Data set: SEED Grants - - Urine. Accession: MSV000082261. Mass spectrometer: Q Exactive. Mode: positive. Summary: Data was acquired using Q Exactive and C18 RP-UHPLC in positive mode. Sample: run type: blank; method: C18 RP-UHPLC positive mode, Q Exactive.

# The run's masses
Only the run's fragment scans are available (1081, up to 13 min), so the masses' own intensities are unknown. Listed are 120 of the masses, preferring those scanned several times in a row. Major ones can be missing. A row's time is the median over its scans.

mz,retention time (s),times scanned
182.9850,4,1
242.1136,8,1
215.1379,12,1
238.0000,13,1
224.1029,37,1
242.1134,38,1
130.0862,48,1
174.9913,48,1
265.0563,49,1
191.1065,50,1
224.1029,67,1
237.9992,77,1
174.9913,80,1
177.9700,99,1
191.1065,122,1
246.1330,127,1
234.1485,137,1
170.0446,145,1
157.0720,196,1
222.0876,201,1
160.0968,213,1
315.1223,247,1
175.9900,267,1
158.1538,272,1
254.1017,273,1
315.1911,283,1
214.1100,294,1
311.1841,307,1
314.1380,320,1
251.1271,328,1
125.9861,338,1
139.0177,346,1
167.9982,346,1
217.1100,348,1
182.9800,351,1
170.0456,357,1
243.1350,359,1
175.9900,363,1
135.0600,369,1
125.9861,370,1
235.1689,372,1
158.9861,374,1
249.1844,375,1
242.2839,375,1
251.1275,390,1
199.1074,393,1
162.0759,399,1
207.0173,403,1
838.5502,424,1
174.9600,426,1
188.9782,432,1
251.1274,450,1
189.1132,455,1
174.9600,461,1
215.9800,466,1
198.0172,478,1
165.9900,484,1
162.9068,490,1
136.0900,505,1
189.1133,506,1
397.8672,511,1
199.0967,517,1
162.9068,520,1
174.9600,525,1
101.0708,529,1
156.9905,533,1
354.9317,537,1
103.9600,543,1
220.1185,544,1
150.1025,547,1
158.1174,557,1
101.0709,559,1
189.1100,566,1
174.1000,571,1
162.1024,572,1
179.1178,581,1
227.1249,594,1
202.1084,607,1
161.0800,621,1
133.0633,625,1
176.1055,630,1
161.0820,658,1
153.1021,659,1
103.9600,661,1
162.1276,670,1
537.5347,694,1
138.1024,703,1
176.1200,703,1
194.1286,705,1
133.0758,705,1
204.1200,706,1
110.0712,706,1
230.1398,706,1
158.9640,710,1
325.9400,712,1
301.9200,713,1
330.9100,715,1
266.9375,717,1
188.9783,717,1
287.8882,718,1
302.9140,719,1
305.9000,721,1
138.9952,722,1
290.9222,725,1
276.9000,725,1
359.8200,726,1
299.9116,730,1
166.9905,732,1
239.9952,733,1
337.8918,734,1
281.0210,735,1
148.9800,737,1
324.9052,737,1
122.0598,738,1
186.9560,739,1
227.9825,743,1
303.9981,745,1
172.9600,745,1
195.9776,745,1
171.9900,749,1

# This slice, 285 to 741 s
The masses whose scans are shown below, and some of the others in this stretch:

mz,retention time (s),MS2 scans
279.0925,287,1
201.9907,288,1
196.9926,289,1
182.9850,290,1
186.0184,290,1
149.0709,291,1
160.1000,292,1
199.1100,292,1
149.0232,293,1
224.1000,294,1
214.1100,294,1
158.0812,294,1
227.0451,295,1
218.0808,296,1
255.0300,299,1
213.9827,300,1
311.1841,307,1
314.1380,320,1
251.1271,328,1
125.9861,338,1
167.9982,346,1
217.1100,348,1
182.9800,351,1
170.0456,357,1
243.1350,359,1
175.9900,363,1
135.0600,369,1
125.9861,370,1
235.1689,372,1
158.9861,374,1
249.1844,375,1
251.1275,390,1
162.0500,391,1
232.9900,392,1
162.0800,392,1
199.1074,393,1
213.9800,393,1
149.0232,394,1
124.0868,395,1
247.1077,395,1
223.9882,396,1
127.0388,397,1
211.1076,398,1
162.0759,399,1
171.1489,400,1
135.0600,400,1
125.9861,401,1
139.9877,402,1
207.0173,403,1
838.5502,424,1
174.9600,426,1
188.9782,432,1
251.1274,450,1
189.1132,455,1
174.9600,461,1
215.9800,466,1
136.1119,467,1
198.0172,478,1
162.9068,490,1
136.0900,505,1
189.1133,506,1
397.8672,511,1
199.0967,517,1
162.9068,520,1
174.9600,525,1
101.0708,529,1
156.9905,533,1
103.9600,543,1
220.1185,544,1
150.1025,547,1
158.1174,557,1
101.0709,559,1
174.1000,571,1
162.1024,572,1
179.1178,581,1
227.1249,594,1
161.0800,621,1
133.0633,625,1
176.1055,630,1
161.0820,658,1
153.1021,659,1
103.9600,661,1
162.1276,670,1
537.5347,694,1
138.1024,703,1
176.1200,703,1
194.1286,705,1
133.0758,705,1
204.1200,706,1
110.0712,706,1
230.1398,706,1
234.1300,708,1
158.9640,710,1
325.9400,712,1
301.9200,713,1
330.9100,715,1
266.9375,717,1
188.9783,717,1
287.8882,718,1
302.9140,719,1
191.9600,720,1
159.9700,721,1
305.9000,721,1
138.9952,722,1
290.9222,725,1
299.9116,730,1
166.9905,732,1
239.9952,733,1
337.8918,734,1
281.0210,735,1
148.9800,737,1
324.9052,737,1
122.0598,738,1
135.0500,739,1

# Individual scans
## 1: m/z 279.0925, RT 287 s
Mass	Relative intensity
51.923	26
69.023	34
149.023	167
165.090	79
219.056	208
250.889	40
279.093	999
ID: Ion formula C18H16OP+; adduct and structure open. This scan alone may not settle the call.

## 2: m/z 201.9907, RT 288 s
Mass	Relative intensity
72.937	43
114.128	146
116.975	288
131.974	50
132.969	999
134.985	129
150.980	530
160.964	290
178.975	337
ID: Likely inorganic or metal-containing ion. Estimated probability 0.80.

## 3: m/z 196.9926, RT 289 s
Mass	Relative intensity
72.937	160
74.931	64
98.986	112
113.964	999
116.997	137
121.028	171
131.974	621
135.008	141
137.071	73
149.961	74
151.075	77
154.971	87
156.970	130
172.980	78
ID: Likely inorganic or metal-containing ion. Estimated probability 0.80.

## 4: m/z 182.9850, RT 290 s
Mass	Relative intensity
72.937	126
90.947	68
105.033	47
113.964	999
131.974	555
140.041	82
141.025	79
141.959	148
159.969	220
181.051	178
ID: Likely inorganic or metal-containing ion. Estimated probability 0.80.

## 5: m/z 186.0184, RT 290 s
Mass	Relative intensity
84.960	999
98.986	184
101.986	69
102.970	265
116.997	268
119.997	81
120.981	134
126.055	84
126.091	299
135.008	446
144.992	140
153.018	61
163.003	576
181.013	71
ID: Unknown.

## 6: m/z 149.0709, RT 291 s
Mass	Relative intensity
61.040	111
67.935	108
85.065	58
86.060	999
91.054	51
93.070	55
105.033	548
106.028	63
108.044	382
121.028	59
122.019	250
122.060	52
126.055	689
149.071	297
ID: Tentative composition C8H9N2O+.

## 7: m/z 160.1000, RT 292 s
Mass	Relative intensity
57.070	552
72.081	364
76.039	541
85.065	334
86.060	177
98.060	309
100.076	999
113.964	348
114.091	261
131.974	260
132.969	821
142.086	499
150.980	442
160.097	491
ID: Not annotated.

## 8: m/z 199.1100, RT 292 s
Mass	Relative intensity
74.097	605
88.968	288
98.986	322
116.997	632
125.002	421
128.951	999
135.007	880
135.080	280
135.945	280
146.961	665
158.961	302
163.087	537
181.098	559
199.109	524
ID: Fragments with one fitting formula: 135.080 C9H11O+, 74.097 C4H12N+.

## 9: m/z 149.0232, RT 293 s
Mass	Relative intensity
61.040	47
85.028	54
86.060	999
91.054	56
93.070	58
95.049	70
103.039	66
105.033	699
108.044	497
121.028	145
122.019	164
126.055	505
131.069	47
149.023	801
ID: Tentative composition C8H5O3+. This scan alone may not settle the call.

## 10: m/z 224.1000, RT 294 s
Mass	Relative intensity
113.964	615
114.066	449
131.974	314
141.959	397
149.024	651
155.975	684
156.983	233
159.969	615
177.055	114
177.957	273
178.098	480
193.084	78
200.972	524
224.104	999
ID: Tentative composition C12H15O4+. What was isolated is the M+1 isotope of that ion.

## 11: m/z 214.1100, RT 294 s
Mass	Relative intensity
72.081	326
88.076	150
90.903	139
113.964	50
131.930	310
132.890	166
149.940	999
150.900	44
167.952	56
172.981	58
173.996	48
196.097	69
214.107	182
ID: Fragments with one fitting formula: 72.081 C4H10N+.

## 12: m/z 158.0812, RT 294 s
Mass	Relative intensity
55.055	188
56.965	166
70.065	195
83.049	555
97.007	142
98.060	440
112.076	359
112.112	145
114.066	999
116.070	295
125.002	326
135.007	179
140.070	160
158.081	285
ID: C7H12NO3+; most likely C7H11NO3 as [M+H]+. No structure assigned.

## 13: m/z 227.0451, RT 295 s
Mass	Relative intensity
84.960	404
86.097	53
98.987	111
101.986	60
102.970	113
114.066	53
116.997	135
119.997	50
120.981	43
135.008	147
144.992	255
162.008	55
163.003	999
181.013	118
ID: No confident match or formula.

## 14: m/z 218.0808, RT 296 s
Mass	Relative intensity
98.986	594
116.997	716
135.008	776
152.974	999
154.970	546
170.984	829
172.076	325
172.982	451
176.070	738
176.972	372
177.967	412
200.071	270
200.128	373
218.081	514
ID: Tentative composition C12H12NO3+. This spectrum alone may not be enough to confirm it. Some main peaks are unassigned, so the spectrum may be mixed.

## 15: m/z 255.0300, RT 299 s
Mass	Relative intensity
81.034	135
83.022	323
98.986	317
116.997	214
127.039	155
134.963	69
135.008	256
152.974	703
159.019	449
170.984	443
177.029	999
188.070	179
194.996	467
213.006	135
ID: Fragments with one fitting formula: 127.039 C6H7O3+.

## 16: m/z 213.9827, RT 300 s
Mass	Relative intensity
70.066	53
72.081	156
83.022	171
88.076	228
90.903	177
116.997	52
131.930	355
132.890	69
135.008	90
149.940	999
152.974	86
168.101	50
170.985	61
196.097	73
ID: Likely inorganic or metal-containing ion. Estimated probability 0.80.

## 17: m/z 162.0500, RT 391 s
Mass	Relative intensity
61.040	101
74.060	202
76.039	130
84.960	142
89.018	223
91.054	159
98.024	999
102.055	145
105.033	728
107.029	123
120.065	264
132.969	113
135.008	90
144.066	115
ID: Fragments with one fitting formula: 91.054 C7H7+, 76.039 C2H6NO2+.

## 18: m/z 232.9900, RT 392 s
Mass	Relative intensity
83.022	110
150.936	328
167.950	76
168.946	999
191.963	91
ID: Likely inorganic or metal-containing ion. Estimated probability 0.80.

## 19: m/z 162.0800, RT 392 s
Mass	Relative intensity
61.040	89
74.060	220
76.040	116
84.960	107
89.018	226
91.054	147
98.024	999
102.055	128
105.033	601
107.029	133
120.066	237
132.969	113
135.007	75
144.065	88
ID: Fragments with one fitting formula: 91.054 C7H7+.

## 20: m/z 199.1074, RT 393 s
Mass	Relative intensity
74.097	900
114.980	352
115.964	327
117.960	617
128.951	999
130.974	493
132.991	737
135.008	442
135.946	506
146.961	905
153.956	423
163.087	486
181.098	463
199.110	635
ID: Precursor loses 2 H2O to 163.087. Fragments with one fitting formula: 74.097 C4H12N+.

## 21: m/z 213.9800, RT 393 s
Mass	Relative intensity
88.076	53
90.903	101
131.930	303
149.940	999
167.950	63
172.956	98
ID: Likely inorganic or metal-containing ion. Estimated probability 0.80.

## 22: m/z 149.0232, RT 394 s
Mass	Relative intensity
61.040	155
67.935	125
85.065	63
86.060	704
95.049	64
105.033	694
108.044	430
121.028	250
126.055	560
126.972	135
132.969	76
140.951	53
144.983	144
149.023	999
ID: Tentative composition C8H5O3+. This scan alone may not settle the call.

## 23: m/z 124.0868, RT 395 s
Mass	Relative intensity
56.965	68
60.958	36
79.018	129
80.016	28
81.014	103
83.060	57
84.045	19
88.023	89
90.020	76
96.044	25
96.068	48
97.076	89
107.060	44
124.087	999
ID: Ion formula C6H10N3+; adduct and structure open.

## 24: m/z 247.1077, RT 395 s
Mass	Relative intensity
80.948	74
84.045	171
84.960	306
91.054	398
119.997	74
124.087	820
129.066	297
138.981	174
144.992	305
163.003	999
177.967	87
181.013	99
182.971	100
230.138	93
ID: Ion formula C13H15N2O3+; adduct and structure open.

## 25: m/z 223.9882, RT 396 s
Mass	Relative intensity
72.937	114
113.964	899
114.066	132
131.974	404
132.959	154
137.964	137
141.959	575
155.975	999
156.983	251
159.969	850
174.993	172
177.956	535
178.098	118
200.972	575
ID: Likely inorganic or metal-containing ion. Estimated probability 0.80.

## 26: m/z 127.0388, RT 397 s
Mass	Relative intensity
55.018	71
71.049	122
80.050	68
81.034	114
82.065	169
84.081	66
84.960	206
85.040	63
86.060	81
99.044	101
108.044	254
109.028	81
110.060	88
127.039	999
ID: Precursor loses H2O to 109.028, CO to 99.044, CH2O2 to 81.034. Fragments with one fitting formula: 109.028 C6H5O2+, 99.044 C5H7O2+, 85.040 C3H5N2O+, 81.034 C5H5O+, 71.049 C4H7O+, 55.018 C3H3O+.

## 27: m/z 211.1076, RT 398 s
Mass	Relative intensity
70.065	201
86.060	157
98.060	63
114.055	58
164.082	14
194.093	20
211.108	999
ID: [M+H]+ of C10H14N2O3; a weak lead is Cyclic-Pro-hyp, O=C1C2CC(O)CN2C(=O)C2CCCN12 or something close to it. Estimated probability 0.61.
Peak formulas, by exact mass: 211.108 C10H15N2O3+ (precursor) | 114.055 C5H8NO2+ | 98.060 C5H8NO+ | 86.060 C4H8NO+ | 70.065 C4H8N+

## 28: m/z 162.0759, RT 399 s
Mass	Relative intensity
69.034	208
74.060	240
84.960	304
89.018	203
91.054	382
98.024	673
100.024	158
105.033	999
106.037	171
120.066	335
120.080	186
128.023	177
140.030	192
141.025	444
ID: C6H12NO4+; most likely C6H11NO4 as [M+H]+. No structure assigned. Some main peaks are unassigned, so the spectrum may be mixed.

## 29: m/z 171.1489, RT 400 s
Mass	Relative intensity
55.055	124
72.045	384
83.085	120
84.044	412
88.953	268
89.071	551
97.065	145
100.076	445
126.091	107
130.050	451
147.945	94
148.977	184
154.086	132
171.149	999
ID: C9H19N2O+; most likely C9H18N2O as [M+H]+. No structure assigned. Estimated probability 0.89.
Ranked candidates for C9H18N2O [M+H]+: 0.12 3-Cyclohexyl-1,1-dimethylurea, CN(C)C(=O)NC1CCCCC1 | 0.88 none of these
Peak formulas, by exact mass: 171.149 C9H19N2O+ (precursor) | 126.091 C7H12NO+ | 100.076 C5H10NO+ | 97.065 C6H9O+ | 89.071 C3H9N2O+ | 84.044 C4H6NO+ | 83.085 C6H11+ | 72.045 C3H6NO+ | 55.055 C4H7+

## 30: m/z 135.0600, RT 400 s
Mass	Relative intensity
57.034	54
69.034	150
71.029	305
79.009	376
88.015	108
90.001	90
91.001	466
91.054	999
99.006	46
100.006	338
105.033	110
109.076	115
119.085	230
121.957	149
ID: Fragments with one fitting formula: 57.034 C3H5O+.

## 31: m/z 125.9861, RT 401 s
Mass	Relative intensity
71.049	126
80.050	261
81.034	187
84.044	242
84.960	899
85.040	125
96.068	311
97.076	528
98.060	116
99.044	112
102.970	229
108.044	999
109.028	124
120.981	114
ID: No confident match or formula.

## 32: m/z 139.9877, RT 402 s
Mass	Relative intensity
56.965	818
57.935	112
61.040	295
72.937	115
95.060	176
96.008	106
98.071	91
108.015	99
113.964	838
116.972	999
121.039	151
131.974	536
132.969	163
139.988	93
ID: Likely inorganic or metal-containing ion. This scan alone may not settle the call. Estimated probability 0.78.

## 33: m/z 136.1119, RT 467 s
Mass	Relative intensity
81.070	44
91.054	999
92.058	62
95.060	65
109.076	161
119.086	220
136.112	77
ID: Ion formula C9H14N+; adduct and structure open. This scan alone may not settle the call. Estimated probability 0.98.
Peak formulas, by exact mass: 136.112 C9H14N+ (precursor) | 119.086 C9H11+ | 91.054 C7H7+ | 81.070 C6H9+

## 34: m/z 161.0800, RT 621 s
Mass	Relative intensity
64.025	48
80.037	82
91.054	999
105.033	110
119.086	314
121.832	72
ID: No confident match or formula.

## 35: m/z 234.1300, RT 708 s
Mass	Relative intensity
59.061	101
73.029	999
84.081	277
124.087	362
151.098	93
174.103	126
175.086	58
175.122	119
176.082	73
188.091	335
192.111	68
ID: Fragments with one fitting formula: 84.081 C5H10N+.

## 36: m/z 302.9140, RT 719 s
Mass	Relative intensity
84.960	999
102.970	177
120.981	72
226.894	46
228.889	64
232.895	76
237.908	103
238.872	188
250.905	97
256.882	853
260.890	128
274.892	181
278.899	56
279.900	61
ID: Likely inorganic or metal-containing ion. Estimated probability 0.80.

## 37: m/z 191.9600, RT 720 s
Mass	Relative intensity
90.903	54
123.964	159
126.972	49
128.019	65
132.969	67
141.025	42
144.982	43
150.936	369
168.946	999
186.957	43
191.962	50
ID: Likely inorganic or metal-containing ion. Estimated probability 0.80.

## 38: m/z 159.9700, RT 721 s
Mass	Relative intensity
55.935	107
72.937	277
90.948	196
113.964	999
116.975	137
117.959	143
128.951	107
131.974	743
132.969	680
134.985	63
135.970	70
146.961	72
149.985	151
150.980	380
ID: Likely inorganic or metal-containing ion. Estimated probability 0.80.

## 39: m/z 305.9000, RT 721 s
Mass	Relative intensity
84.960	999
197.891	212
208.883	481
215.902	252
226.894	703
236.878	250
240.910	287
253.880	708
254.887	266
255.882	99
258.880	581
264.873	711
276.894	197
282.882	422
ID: Likely inorganic or metal-containing ion. Estimated probability 0.80.

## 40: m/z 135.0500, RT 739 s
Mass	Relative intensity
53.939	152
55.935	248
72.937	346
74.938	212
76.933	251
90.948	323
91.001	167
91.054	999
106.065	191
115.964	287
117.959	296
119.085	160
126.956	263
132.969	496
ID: Not annotated.

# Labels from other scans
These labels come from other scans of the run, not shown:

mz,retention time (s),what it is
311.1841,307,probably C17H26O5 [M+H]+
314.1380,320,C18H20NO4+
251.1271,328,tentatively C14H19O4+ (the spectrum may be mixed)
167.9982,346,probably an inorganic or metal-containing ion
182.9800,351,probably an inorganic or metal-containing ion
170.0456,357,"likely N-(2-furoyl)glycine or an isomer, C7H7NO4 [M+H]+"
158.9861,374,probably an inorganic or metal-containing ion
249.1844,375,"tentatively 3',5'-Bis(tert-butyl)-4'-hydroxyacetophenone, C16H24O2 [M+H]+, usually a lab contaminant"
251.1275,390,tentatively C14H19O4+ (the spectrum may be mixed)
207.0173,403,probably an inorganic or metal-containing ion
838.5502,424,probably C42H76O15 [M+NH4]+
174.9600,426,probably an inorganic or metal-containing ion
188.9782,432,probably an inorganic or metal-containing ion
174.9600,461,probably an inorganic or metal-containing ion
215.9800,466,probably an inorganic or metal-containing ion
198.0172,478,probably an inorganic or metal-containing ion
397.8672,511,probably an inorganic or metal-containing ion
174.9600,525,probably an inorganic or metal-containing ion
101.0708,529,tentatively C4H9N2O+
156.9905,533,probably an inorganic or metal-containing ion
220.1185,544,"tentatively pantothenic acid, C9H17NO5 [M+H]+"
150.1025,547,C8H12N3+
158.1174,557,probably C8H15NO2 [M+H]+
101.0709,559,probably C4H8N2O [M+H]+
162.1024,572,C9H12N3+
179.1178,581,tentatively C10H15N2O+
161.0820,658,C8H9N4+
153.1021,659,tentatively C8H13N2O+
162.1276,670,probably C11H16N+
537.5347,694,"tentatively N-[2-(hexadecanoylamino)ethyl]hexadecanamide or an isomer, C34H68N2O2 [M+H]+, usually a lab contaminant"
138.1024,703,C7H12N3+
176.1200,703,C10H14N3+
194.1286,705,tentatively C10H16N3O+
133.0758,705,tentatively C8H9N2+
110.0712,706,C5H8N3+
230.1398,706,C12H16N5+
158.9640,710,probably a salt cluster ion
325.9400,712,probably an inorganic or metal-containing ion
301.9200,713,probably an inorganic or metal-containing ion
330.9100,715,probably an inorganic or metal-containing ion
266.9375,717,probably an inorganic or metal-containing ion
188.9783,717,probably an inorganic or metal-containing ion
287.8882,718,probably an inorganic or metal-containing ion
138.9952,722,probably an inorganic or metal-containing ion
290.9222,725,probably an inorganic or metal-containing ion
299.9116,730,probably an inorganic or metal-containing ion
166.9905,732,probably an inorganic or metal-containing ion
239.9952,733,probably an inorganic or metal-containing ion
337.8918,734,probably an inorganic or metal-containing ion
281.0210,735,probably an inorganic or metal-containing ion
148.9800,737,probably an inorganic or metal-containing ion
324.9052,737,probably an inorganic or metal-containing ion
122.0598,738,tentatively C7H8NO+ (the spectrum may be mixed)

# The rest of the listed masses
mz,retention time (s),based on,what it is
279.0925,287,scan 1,probably C18H16OP+
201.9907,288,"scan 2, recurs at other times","probably an inorganic or metal-containing ion (perhaps background, or a peak's tail)"
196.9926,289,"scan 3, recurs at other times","probably an inorganic or metal-containing ion (perhaps background, or a peak's tail)"
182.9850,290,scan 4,probably an inorganic or metal-containing ion
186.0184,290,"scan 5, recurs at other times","unlabelled (perhaps background, or a peak's tail)"
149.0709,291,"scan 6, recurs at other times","tentatively C8H9N2O+ (perhaps background, or a peak's tail)"
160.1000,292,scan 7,unlabelled
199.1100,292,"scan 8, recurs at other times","unlabelled (perhaps background, or a peak's tail)"
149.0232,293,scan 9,tentatively C8H5O3+
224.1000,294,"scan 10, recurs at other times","perhaps an isotope peak of C12H15O4+ (perhaps background, or a peak's tail)"
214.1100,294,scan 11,unlabelled
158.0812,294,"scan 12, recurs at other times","probably C7H11NO3 [M+H]+ (perhaps background, or a peak's tail)"
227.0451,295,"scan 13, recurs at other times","unlabelled (perhaps background, or a peak's tail)"
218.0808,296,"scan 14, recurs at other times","tentatively C12H12NO3+ (the spectrum may be mixed) (perhaps background, or a peak's tail)"
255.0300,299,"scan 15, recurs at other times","unlabelled (perhaps background, or a peak's tail)"
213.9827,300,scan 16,probably an inorganic or metal-containing ion
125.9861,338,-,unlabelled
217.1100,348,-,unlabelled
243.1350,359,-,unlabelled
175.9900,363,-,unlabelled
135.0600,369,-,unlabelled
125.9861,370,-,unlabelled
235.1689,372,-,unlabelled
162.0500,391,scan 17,unlabelled
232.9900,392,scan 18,probably an inorganic or metal-containing ion
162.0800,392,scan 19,unlabelled
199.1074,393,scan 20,unlabelled
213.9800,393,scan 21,probably an inorganic or metal-containing ion
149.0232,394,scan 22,tentatively C8H5O3+
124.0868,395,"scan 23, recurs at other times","probably C6H10N3+ (perhaps background, or a peak's tail)"
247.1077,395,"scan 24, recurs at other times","probably C13H15N2O3+ (perhaps background, or a peak's tail)"
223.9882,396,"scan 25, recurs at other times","probably an inorganic or metal-containing ion (perhaps background, or a peak's tail)"
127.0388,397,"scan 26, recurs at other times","unlabelled (perhaps background, or a peak's tail)"
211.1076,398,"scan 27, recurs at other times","tentatively Cyclic-Pro-hyp or an isomer, C10H14N2O3 [M+H]+ (perhaps background, or a peak's tail)"
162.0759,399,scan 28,probably C6H11NO4 [M+H]+ (the spectrum may be mixed)
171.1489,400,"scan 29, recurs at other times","probably C9H18N2O [M+H]+ (perhaps background, or a peak's tail)"
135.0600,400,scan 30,unlabelled
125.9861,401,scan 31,unlabelled
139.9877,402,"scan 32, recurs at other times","probably an inorganic or metal-containing ion (perhaps background, or a peak's tail)"
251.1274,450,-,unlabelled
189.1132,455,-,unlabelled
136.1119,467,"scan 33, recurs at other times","probably C9H14N+ (perhaps background, or a peak's tail)"
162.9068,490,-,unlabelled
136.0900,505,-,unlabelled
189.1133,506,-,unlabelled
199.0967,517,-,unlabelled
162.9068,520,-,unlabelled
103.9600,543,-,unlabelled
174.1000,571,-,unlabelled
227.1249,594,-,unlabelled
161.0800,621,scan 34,unlabelled
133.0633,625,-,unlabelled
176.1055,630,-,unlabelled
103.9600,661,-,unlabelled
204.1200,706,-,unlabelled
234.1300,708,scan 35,unlabelled
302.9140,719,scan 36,probably an inorganic or metal-containing ion
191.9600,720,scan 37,probably an inorganic or metal-containing ion
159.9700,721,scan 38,probably an inorganic or metal-containing ion
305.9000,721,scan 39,probably an inorganic or metal-containing ion
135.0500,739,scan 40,unlabelled